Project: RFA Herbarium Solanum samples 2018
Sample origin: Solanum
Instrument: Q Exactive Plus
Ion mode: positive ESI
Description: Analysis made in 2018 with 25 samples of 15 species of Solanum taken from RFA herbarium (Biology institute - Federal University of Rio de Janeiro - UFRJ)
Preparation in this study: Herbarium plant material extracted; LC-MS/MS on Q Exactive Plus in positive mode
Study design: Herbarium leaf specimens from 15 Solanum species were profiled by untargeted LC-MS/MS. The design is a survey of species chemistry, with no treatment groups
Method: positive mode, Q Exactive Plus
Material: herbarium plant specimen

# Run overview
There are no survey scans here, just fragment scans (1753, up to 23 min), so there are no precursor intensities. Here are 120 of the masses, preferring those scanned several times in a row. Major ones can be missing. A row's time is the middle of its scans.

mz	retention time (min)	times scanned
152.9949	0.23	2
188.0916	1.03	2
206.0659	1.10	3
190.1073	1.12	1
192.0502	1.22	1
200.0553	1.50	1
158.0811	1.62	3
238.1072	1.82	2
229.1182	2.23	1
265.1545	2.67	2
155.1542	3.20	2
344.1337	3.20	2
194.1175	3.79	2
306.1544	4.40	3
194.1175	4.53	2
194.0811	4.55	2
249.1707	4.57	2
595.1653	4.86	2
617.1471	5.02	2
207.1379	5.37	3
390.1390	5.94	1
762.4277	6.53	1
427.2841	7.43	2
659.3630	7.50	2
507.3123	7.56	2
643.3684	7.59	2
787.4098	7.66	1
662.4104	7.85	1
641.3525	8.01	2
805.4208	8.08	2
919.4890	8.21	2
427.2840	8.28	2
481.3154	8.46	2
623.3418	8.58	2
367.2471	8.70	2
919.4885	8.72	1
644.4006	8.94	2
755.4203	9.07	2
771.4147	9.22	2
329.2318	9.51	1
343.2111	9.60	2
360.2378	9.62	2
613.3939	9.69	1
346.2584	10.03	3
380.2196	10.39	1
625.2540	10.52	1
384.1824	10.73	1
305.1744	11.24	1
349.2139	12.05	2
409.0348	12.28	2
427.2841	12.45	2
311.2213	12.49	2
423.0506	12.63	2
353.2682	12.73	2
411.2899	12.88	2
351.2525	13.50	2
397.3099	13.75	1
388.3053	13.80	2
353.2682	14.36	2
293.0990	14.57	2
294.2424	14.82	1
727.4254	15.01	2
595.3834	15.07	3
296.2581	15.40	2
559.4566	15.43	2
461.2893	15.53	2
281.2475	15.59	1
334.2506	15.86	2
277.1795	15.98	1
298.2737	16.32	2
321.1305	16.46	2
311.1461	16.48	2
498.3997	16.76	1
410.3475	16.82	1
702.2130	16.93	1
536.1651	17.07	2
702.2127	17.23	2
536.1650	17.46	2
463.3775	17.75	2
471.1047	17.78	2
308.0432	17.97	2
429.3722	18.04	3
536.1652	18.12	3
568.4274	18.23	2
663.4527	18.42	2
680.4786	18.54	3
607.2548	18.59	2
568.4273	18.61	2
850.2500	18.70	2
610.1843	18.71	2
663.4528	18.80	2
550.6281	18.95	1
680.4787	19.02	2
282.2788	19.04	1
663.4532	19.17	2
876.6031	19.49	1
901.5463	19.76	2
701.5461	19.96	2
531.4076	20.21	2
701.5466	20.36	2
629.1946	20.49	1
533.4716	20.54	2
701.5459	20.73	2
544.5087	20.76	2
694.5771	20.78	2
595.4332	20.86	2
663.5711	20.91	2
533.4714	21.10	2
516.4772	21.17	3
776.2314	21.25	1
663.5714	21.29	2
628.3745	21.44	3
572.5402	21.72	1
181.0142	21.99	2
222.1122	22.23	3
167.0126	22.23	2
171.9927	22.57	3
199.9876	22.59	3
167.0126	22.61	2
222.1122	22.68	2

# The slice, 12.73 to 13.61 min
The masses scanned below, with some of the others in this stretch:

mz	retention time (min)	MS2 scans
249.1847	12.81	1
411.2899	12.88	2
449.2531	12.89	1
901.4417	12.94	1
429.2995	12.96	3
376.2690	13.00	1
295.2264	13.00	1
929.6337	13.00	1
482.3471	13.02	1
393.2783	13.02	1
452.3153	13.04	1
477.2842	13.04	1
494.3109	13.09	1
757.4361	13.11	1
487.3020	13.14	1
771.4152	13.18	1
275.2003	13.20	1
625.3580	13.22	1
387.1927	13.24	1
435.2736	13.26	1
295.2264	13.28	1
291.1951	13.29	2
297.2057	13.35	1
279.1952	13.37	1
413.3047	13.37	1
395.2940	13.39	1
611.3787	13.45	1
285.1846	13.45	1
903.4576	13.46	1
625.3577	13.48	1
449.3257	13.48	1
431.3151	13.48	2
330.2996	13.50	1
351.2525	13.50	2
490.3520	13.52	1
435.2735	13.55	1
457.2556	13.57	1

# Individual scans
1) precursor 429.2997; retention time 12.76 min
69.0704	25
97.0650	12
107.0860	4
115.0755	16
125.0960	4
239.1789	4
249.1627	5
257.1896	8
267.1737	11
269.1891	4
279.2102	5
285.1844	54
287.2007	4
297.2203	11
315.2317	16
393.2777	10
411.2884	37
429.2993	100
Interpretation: Composition C27H41O4+; not identified further. (p = 1.00).
Peak formulas, by exact mass:
69.0704: C5H9+
97.0650: C6H9O+
107.0860: C8H11+
115.0755: C6H11O2+
125.0960: C8H13O+
239.1789: C18H23+
257.1896: C18H25O+
267.1737: C19H23O+
269.1891: C19H25O+
279.2102: C21H27+
285.1844: C19H25O2+
287.2007: C19H27O2+
297.2203: C21H29O+
315.2317: C21H31O2+
393.2777: C27H37O2+ (loss of 2 H2O)
411.2884: C27H39O3+ (loss of H2O)
429.2993: precursor

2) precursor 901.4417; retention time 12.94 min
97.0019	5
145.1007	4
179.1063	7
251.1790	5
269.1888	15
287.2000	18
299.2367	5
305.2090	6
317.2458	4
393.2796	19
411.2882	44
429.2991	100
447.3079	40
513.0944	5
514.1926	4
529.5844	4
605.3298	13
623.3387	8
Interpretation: Composition C44H69O19+; not identified further. (p = 0.94).
Peak formulas, by exact mass:
145.1007: C11H13+
179.1063: C11H15O2+
251.1790: C19H23+
269.1888: C19H25O+
287.2000: C19H27O2+
299.2367: C21H31O+
393.2796: C27H37O2+
411.2882: C27H39O3+
429.2991: C27H41O4+
605.3298: C33H49O10+

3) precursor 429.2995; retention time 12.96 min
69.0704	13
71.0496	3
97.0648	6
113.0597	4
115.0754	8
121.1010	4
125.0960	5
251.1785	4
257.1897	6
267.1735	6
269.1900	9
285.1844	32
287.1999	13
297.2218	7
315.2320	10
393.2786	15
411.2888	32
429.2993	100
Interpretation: Composition C27H41O4+; not identified further. (p = 1.00).
Peak formulas, by exact mass:
69.0704: C5H9+
71.0496: C4H7O+
97.0648: C6H9O+
113.0597: C6H9O2+
115.0754: C6H11O2+
121.1010: C9H13+
125.0960: C8H13O+
251.1785: C19H23+
257.1897: C18H25O+
267.1735: C19H23O+
269.1900: C19H25O+
285.1844: C19H25O2+
287.1999: C19H27O2+
297.2218: C21H29O+
315.2320: C21H31O2+
393.2786: C27H37O2+ (loss of 2 H2O)
411.2888: C27H39O3+ (loss of H2O)
429.2993: precursor

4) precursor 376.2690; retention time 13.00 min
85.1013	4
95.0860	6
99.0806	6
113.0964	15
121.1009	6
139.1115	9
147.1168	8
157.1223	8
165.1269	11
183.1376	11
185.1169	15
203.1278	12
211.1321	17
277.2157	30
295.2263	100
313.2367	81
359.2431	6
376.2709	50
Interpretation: Composition C19H38NO6+; not identified further. (p = 0.98).
Peak formulas, by exact mass:
95.0860: C7H11+
99.0806: C6H11O+
113.0964: C7H13O+
121.1009: C9H13+
139.1115: C9H15O+
147.1168: C11H15+
157.1223: C9H17O2+
165.1269: C11H17O+
183.1376: C11H19O2+
185.1169: C10H17O3+
203.1278: C10H19O4+
277.2157: C18H29O2+
295.2263: C18H31O3+
313.2367: C18H33O4+ (loss of CH5NO2)
359.2431: C19H35O6+ (loss of NH3)
376.2709: precursor

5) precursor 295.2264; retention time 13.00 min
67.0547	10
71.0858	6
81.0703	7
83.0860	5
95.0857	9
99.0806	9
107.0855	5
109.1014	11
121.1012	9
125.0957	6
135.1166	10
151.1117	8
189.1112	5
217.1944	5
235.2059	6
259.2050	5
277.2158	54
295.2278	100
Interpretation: Composition C18H31O3+; not identified further. (p = 1.00).
Peak formulas, by exact mass:
67.0547: C5H7+
71.0858: C5H11+
81.0703: C6H9+
83.0860: C6H11+
95.0857: C7H11+
99.0806: C6H11O+
107.0855: C8H11+
109.1014: C8H13+
121.1012: C9H13+
125.0957: C8H13O+
135.1166: C10H15+
151.1117: C10H15O+
217.1944: C16H25+ (loss of C2H6O3)
235.2059: C16H27O+ (loss of C2H4O2)
259.2050: C18H27O+ (loss of 2 H2O)
277.2158: C18H29O2+ (loss of H2O)
295.2278: precursor

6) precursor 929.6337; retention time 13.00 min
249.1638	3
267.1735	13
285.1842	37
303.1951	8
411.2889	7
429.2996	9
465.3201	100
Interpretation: Ion formula probably C54H89O12+. (p = 0.78).
Peak formulas, by exact mass:
267.1735: C19H23O+
285.1842: C19H25O2+
303.1951: C19H27O3+
411.2889: C27H39O3+
429.2996: C27H41O4+
465.3201: C27H45O6+

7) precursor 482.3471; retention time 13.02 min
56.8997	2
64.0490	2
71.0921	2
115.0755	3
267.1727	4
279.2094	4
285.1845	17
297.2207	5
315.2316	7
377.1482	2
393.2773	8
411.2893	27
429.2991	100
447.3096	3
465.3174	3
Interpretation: Likely formula C27H44O6 ([M+NH4]+, ion C27H48NO6+). (p = 0.92).
Peak formulas, by exact mass:
393.2773: C27H37O2+
411.2893: C27H39O3+
429.2991: C27H41O4+ (loss of 2 H2O + NH3)
Chance of each structure for C27H44O6 [M+NH4]+:
Ecdysone, CC(C(O)CCC(C)(C)O)C1CCC2(O)C3=CC(=O)C4CC(O)C(O)CC4(C)C3CCC12C 13%
CC(=CCCC(C)C1CCC2C3C(O)C(O)C4CC(O)CCC4(C)C3CC(O)C12C)C(=O)O 4%
CC(CCCC(C)C1CCC2C3C(CCC12C)C1(C)CCC(O)(O)CC1=CC3(O)O)C(=O)O 3%
not listed 80%

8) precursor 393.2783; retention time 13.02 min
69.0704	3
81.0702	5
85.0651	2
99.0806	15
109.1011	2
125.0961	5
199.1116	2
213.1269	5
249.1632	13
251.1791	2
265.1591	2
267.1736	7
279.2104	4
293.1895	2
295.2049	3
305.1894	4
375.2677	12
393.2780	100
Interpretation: Composition C27H37O2+; not identified further. (p = 0.98).
Peak formulas, by exact mass:
69.0704: C5H9+
81.0702: C6H9+
85.0651: C5H9O+
99.0806: C6H11O+
109.1011: C8H13+
125.0961: C8H13O+
199.1116: C14H15O+
213.1269: C15H17O+
249.1632: C19H21+
251.1791: C19H23+
265.1591: C19H21O+
267.1736: C19H23O+
279.2104: C21H27+
293.1895: C21H25O+
295.2049: C21H27O+ (loss of C6H10O)
305.1894: C22H25O+ (loss of C5H12O)
375.2677: C27H35O+ (loss of H2O)
393.2780: precursor

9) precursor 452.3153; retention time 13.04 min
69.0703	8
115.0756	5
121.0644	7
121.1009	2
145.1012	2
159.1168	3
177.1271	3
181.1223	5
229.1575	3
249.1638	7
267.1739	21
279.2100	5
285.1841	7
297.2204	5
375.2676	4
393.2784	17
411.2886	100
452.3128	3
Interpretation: Ion formula probably C29H42NO3+. (p = 0.88).
Peak formulas, by exact mass:
69.0703: C5H9+
115.0756: C6H11O2+
121.0644: C8H9O+
181.1223: C11H17O2+
249.1638: C19H21+
267.1739: C19H23O+
279.2100: C21H27+
285.1841: C19H25O2+
297.2204: C21H29O+
393.2784: C27H37O2+ (loss of C2H5NO)
411.2886: C27H39O3+ (loss of C2H3N)
452.3128: precursor

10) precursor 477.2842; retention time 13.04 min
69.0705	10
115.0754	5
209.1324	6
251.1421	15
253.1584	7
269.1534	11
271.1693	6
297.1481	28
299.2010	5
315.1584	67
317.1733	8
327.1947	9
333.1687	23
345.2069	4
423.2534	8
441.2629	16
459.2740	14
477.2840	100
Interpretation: Composition C27H41O7+; not identified further. (p = 0.99).
Peak formulas, by exact mass:
69.0705: C5H9+
115.0754: C6H11O2+
209.1324: C16H17+
251.1421: C18H19O+
253.1584: C18H21O+
269.1534: C18H21O2+
271.1693: C18H23O2+
299.2010: C20H27O2+
315.1584: C19H23O4+
327.1947: C21H27O3+
333.1687: C19H25O5+
345.2069: C21H29O4+
423.2534: C27H35O4+ (loss of 3 H2O)
441.2629: C27H37O5+ (loss of 2 H2O)
459.2740: C27H39O6+ (loss of H2O)
477.2840: precursor

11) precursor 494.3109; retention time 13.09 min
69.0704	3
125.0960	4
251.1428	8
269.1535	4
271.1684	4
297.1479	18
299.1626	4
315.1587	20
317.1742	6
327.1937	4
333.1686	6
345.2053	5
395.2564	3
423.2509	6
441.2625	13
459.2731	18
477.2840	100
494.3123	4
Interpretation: Likely formula C27H40O7 ([M+NH4]+, ion C27H44NO7+). (p = 0.99).
Peak formulas, by exact mass:
125.0960: C8H13O+
251.1428: C18H19O+
271.1684: C18H23O2+
317.1742: C19H25O4+
333.1686: C19H25O5+
345.2053: C21H29O4+
441.2625: C27H37O5+ (loss of 2 H2O + NH3)
459.2731: C27H39O6+ (loss of H2O + NH3)
477.2840: C27H41O7+ (loss of NH3)
494.3123: precursor

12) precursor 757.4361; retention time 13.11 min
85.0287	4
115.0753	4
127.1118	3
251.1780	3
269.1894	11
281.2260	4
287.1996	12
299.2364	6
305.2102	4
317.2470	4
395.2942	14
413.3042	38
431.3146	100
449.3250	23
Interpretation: Likely formula C39H64O14 ([M+H]+, ion C39H65O14+). (p = 0.82).
Peak formulas, by exact mass:
269.1894: C19H25O+
281.2260: C21H29+
287.1996: C19H27O2+
299.2364: C21H31O+
395.2942: C27H39O2+
413.3042: C27H41O3+
431.3146: C27H43O4+
449.3250: C27H45O5+

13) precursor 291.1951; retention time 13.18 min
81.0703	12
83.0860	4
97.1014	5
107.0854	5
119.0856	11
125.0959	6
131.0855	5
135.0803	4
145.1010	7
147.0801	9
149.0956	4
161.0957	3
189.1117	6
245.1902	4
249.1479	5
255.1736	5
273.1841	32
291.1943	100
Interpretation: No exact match. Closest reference: FA 18:2;O3 ([M+H-2H2O]+ 293.2111), shifted by -2.0157 (-H2). (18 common, 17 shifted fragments) That gives C18H27O3+. Treat the relationship as a lead only.
Peak formulas, by exact mass:
81.0703: C6H9+
83.0860: C6H11+
97.1014: C7H13+
107.0854: C8H11+
119.0856: C9H11+
125.0959: C8H13O+
131.0855: C10H11+
135.0803: C9H11O+
145.1010: C11H13+
147.0801: C10H11O+
149.0956: C10H13O+
161.0957: C11H13O+
245.1902: C17H25O+ (loss of CH2O2)
255.1736: C18H23O+ (loss of 2 H2O)
273.1841: C18H25O2+ (loss of H2O)
291.1943: precursor

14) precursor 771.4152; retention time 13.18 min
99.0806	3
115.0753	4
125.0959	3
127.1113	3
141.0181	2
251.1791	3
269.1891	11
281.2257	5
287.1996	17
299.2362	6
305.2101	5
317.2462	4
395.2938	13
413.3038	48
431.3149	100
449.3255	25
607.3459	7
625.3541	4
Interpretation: Likely formula C39H62O15 ([M+H]+, ion C39H63O15+). (p = 0.70).
Peak formulas, by exact mass:
115.0753: C6H11O2+
269.1891: C19H25O+
281.2257: C21H29+
287.1996: C19H27O2+
299.2362: C21H31O+
305.2101: C19H29O3+
395.2938: C27H39O2+
413.3038: C27H41O3+
431.3149: C27H43O4+
449.3255: C27H45O5+
607.3459: C33H51O10+

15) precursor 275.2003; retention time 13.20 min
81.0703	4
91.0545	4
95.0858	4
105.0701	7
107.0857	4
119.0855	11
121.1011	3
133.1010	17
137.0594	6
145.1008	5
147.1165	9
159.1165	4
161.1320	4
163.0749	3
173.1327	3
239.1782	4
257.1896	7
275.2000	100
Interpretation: Composition C18H27O2+; not identified further. (p = 1.00). Likely class: Fatty Acyls.
Peak formulas, by exact mass:
81.0703: C6H9+
91.0545: C7H7+
95.0858: C7H11+
105.0701: C8H9+
107.0857: C8H11+
119.0855: C9H11+
121.1011: C9H13+
133.1010: C10H13+
137.0594: C8H9O2+
145.1008: C11H13+
147.1165: C11H15+
159.1165: C12H15+
161.1320: C12H17+
163.0749: C10H11O2+
173.1327: C13H17+
257.1896: C18H25O+ (loss of H2O)
275.2000: precursor

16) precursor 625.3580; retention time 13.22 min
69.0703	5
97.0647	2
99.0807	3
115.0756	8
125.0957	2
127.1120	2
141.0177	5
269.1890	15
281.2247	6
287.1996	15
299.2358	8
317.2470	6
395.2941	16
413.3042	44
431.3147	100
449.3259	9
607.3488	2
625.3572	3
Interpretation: Likely formula C33H52O11 ([M+H]+, ion C33H53O11+). (p = 0.78).
Peak formulas, by exact mass:
69.0703: C5H9+
115.0756: C6H11O2+
141.0177: C6H5O4+
269.1890: C19H25O+
287.1996: C19H27O2+
299.2358: C21H31O+
317.2470: C21H33O2+
395.2941: C27H39O2+
413.3042: C27H41O3+
431.3147: C27H43O4+
449.3259: C27H45O5+
625.3572: precursor

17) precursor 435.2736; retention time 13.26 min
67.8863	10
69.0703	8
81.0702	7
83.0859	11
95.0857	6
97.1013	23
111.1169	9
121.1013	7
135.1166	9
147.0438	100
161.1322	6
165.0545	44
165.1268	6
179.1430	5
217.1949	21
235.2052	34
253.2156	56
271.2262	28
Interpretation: Composition C25H39O6+; not identified further. (p = 0.98).
Peak formulas, by exact mass:
69.0703: C5H9+
81.0702: C6H9+
83.0859: C6H11+
95.0857: C7H11+
97.1013: C7H13+
111.1169: C8H15+
121.1013: C9H13+
135.1166: C10H15+
147.0438: C9H7O2+
161.1322: C12H17+
165.0545: C9H9O3+
165.1268: C11H17O+
179.1430: C12H19O+
217.1949: C16H25+
235.2052: C16H27O+
253.2156: C16H29O2+
271.2262: C16H31O3+

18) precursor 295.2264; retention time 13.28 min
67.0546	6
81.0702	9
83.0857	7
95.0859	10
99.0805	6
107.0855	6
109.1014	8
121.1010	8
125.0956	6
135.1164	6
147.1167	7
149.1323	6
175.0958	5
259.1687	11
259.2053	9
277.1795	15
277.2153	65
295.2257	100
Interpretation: Composition C18H31O3+; not identified further. (p = 1.00).
Peak formulas, by exact mass:
67.0546: C5H7+
81.0702: C6H9+
83.0857: C6H11+
95.0859: C7H11+
99.0805: C6H11O+
107.0855: C8H11+
109.1014: C8H13+
121.1010: C9H13+
125.0956: C8H13O+
135.1164: C10H15+
147.1167: C11H15+
149.1323: C11H17+
259.2053: C18H27O+ (loss of 2 H2O)
277.2153: C18H29O2+ (loss of H2O)
295.2257: precursor

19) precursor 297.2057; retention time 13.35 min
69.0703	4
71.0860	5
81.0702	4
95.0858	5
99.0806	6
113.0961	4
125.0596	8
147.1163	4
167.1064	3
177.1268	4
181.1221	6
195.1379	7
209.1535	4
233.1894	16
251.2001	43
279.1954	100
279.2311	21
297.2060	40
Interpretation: Composition C17H29O4+; not identified further. (p = 0.99).
Peak formulas, by exact mass:
71.0860: C5H11+
81.0702: C6H9+
95.0858: C7H11+
99.0806: C6H11O+
113.0961: C7H13O+
125.0596: C7H9O2+
181.1221: C11H17O2+
195.1379: C12H19O2+
233.1894: C16H25O+ (loss of CH2O2 + H2O)
251.2001: C16H27O2+ (loss of CH2O2)
279.1954: C17H27O3+ (loss of H2O)
297.2060: precursor

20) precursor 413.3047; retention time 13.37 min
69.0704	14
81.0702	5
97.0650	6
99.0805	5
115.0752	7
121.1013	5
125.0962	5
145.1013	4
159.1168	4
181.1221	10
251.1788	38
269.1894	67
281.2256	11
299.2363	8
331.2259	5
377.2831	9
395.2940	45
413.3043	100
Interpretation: Composition C27H41O3+; not identified further. (p = 1.00).
Peak formulas, by exact mass:
69.0704: C5H9+
81.0702: C6H9+
97.0650: C6H9O+
99.0805: C6H11O+
115.0752: C6H11O2+
121.1013: C9H13+
125.0962: C8H13O+
145.1013: C11H13+
159.1168: C12H15+
181.1221: C11H17O2+
251.1788: C19H23+
269.1894: C19H25O+
281.2256: C21H29+
299.2363: C21H31O+
331.2259: C21H31O3+ (loss of C6H10)
377.2831: C27H37O+ (loss of 2 H2O)
395.2940: C27H39O2+ (loss of H2O)
413.3043: precursor

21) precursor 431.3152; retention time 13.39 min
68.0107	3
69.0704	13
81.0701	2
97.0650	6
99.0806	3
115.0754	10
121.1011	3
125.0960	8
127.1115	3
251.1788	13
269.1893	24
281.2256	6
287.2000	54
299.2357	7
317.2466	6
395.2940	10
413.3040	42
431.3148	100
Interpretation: Composition C27H43O4+; not identified further. (p = 1.00).
Peak formulas, by exact mass:
69.0704: C5H9+
81.0701: C6H9+
97.0650: C6H9O+
99.0806: C6H11O+
115.0754: C6H11O2+
121.1011: C9H13+
125.0960: C8H13O+
127.1115: C8H15O+
269.1893: C19H25O+
281.2256: C21H29+
287.2000: C19H27O2+
317.2466: C21H33O2+
395.2940: C27H39O2+ (loss of 2 H2O)
413.3040: C27H41O3+ (loss of H2O)
431.3148: precursor

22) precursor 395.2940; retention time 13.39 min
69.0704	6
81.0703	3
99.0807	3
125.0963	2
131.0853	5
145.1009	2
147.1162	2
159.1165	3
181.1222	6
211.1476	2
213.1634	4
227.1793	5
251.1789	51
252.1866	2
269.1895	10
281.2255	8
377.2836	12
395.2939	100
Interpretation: Composition C27H39O2+; not identified further. (p = 1.00).
Peak formulas, by exact mass:
69.0704: C5H9+
81.0703: C6H9+
99.0807: C6H11O+
125.0963: C8H13O+
131.0853: C10H11+
145.1009: C11H13+
147.1162: C11H15+
159.1165: C12H15+
181.1222: C11H17O2+
211.1476: C16H19+
213.1634: C16H21+
227.1793: C17H23+
251.1789: C19H23+
269.1895: C19H25O+
281.2255: C21H29+
377.2836: C27H37O+ (loss of H2O)
395.2939: precursor

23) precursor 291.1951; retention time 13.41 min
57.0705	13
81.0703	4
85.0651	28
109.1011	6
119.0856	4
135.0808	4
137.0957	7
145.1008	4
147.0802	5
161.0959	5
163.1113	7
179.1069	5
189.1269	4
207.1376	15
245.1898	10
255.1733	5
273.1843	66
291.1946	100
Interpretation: Composition C18H27O3+; not identified further. (p = 0.99).
Peak formulas, by exact mass:
57.0705: C4H9+
81.0703: C6H9+
85.0651: C5H9O+
109.1011: C8H13+
119.0856: C9H11+
135.0808: C9H11O+
137.0957: C9H13O+
145.1008: C11H13+
147.0802: C10H11O+
161.0959: C11H13O+
163.1113: C11H15O+
179.1069: C11H15O2+
189.1269: C13H17O+
207.1376: C13H19O2+ (loss of C5H8O)
245.1898: C17H25O+ (loss of CH2O2)
255.1733: C18H23O+ (loss of 2 H2O)
273.1843: C18H25O2+ (loss of H2O)
291.1946: precursor

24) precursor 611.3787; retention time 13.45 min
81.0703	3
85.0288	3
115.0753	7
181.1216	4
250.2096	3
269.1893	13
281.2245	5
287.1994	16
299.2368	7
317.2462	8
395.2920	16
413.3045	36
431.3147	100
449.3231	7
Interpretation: Composition C33H55O10+; not identified further. (p = 0.98).
Peak formulas, by exact mass:
115.0753: C6H11O2+
181.1216: C11H17O2+
269.1893: C19H25O+
287.1994: C19H27O2+
299.2368: C21H31O+
413.3045: C27H41O3+
431.3147: C27H43O4+

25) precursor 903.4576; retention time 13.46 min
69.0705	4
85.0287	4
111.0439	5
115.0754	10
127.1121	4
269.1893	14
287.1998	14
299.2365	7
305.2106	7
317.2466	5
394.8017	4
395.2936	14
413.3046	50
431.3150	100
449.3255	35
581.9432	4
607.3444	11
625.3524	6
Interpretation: Likely formula C44H70O19 ([M+H]+, ion C44H71O19+). (p = 0.83). Likely class: Steroids and steroid derivatives.
Peak formulas, by exact mass:
69.0705: C5H9+
85.0287: C4H5O2+
111.0439: C6H7O2+
115.0754: C6H11O2+
269.1893: C19H25O+
287.1998: C19H27O2+
299.2365: C21H31O+
305.2106: C19H29O3+
317.2466: C21H33O2+
395.2936: C27H39O2+
413.3046: C27H41O3+
431.3150: C27H43O4+
449.3255: C27H45O5+

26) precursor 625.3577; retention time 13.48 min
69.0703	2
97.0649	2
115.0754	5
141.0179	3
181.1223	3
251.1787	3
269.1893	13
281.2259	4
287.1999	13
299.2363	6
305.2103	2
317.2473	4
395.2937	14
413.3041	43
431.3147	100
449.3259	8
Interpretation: Likely formula C33H52O11 ([M+H]+, ion C33H53O11+). (p = 0.78). Likely class: Steroids and steroid derivatives.
Peak formulas, by exact mass:
115.0754: C6H11O2+
269.1893: C19H25O+
287.1999: C19H27O2+
299.2363: C21H31O+
317.2473: C21H33O2+
395.2937: C27H39O2+
413.3041: C27H41O3+
431.3147: C27H43O4+
449.3259: C27H45O5+

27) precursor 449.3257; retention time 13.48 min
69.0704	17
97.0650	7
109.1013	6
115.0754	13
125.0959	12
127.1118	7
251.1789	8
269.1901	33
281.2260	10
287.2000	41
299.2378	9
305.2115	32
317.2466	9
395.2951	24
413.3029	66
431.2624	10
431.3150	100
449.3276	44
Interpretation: Likely formula C27H44O5 ([M+H]+, ion C27H45O5+). (p = 0.92).
Peak formulas, by exact mass:
69.0704: C5H9+
97.0650: C6H9O+
109.1013: C8H13+
115.0754: C6H11O2+
125.0959: C8H13O+
127.1118: C8H15O+
287.2000: C19H27O2+
305.2115: C19H29O3+
317.2466: C21H33O2+
395.2951: C27H39O2+ (loss of 3 H2O)
431.3150: C27H43O4+ (loss of H2O)
449.3276: precursor

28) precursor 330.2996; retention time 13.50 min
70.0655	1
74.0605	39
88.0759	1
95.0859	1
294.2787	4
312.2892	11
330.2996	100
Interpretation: Composition C19H40NO3+; not identified further. (p = 1.00).
Peak formulas, by exact mass:
74.0605: C3H8NO+
294.2787: C19H36NO+ (loss of 2 H2O)
312.2892: C19H38NO2+ (loss of H2O)
330.2996: precursor

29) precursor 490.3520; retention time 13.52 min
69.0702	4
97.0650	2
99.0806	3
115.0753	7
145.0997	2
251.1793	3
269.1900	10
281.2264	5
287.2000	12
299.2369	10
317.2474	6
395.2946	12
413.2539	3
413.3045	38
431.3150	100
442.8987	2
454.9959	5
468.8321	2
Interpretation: Composition C29H48NO5+; not identified further. (p = 0.93).
Peak formulas, by exact mass:
69.0702: C5H9+
115.0753: C6H11O2+
269.1900: C19H25O+
281.2264: C21H29+
287.2000: C19H27O2+
299.2369: C21H31O+
317.2474: C21H33O2+
395.2946: C27H39O2+
413.3045: C27H41O3+ (loss of C2H7NO2)
431.3150: C27H43O4+ (loss of C2H5NO)

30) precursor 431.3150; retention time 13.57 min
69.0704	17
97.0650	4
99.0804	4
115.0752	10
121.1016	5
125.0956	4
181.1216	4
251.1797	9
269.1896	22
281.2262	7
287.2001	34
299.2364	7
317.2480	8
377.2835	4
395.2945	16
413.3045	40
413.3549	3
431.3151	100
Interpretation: Composition C27H43O4+; not identified further. (p = 1.00).
Peak formulas, by exact mass:
69.0704: C5H9+
97.0650: C6H9O+
99.0804: C6H11O+
115.0752: C6H11O2+
121.1016: C9H13+
125.0956: C8H13O+
181.1216: C11H17O2+
269.1896: C19H25O+
281.2262: C21H29+
287.2001: C19H27O2+
299.2364: C21H31O+
317.2480: C21H33O2+
377.2835: C27H37O+ (loss of 3 H2O)
395.2945: C27H39O2+ (loss of 2 H2O)
413.3045: C27H41O3+ (loss of H2O)
431.3151: precursor

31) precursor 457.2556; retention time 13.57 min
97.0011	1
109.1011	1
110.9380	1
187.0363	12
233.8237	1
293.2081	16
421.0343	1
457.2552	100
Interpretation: Likely formula C25H38O6 ([M+Na]+, ion C25H38NaO6+). (p = 0.98).
Peak formulas, by exact mass:
187.0363: C9H8NaO3+
293.2081: C16H30NaO3+
457.2552: precursor

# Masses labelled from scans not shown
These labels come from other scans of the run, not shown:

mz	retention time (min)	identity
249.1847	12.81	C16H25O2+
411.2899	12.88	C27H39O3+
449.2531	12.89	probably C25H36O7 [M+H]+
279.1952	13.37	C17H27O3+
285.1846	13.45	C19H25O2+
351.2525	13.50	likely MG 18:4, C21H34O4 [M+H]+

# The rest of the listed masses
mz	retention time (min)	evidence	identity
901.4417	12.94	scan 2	C44H69O19+
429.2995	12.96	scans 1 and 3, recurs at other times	C27H41O4+ (perhaps background, or a peak's tail)
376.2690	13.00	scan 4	C19H38NO6+
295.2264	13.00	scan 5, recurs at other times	C18H31O3+ (perhaps background, or a peak's tail)
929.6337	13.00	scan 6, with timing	probably [2M+H]+ of the molecule that gives 482.3471 (C27H44O6)
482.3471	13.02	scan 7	probably C27H44O6 [M+NH4]+
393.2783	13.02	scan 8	C27H37O2+
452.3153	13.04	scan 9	tentatively C29H42NO3+
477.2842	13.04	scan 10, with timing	probably [M+H]+ of the molecule that gives 494.3109 (C27H40O7)
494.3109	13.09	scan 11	probably C27H40O7 [M+NH4]+
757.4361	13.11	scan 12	probably C39H64O14 [M+H]+
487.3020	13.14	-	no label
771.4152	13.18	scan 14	probably C39H62O15 [M+H]+
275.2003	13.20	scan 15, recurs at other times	C18H27O2+ (perhaps background, or a peak's tail)
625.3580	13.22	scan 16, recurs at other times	probably C33H52O11 [M+H]+ (perhaps background, or a peak's tail)
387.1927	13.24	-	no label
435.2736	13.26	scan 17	C25H39O6+
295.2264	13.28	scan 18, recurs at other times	C18H31O3+ (perhaps background, or a peak's tail)
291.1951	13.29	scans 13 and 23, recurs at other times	C18H27O3+ (perhaps background, or a peak's tail)
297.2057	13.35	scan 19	C17H29O4+
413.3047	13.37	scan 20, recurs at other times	C27H41O3+ (perhaps background, or a peak's tail)
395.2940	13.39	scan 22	C27H39O2+
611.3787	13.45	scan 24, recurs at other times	C33H55O10+ (perhaps background, or a peak's tail)
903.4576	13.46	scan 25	probably C44H70O19 [M+H]+
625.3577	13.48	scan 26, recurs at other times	probably C33H52O11 [M+H]+ (perhaps background, or a peak's tail)
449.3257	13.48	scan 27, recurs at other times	probably C27H44O5 [M+H]+ (perhaps background, or a peak's tail)
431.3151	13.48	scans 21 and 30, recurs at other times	C27H43O4+ (perhaps background, or a peak's tail)
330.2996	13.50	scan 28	C19H40NO3+
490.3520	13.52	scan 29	C29H48NO5+
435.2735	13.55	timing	probably [M+H]+ of the molecule that gives 457.2556 (C25H38O6)
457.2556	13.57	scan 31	probably C25H38O6 [M+Na]+

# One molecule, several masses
- At 13.02 min, 2 masses probably come from one molecule, C27H44O6: 482.3471 [M+NH4]+ and 929.6337 [2M+H]+.
- At 13.09 min, 2 masses probably come from one molecule, C27H40O7: 494.3109 [M+NH4]+ and 477.2842 [M+H]+.
- At 13.57 min, 2 masses probably come from one molecule, C25H38O6: 457.2556 [M+Na]+ and 435.2735 [M+H]+.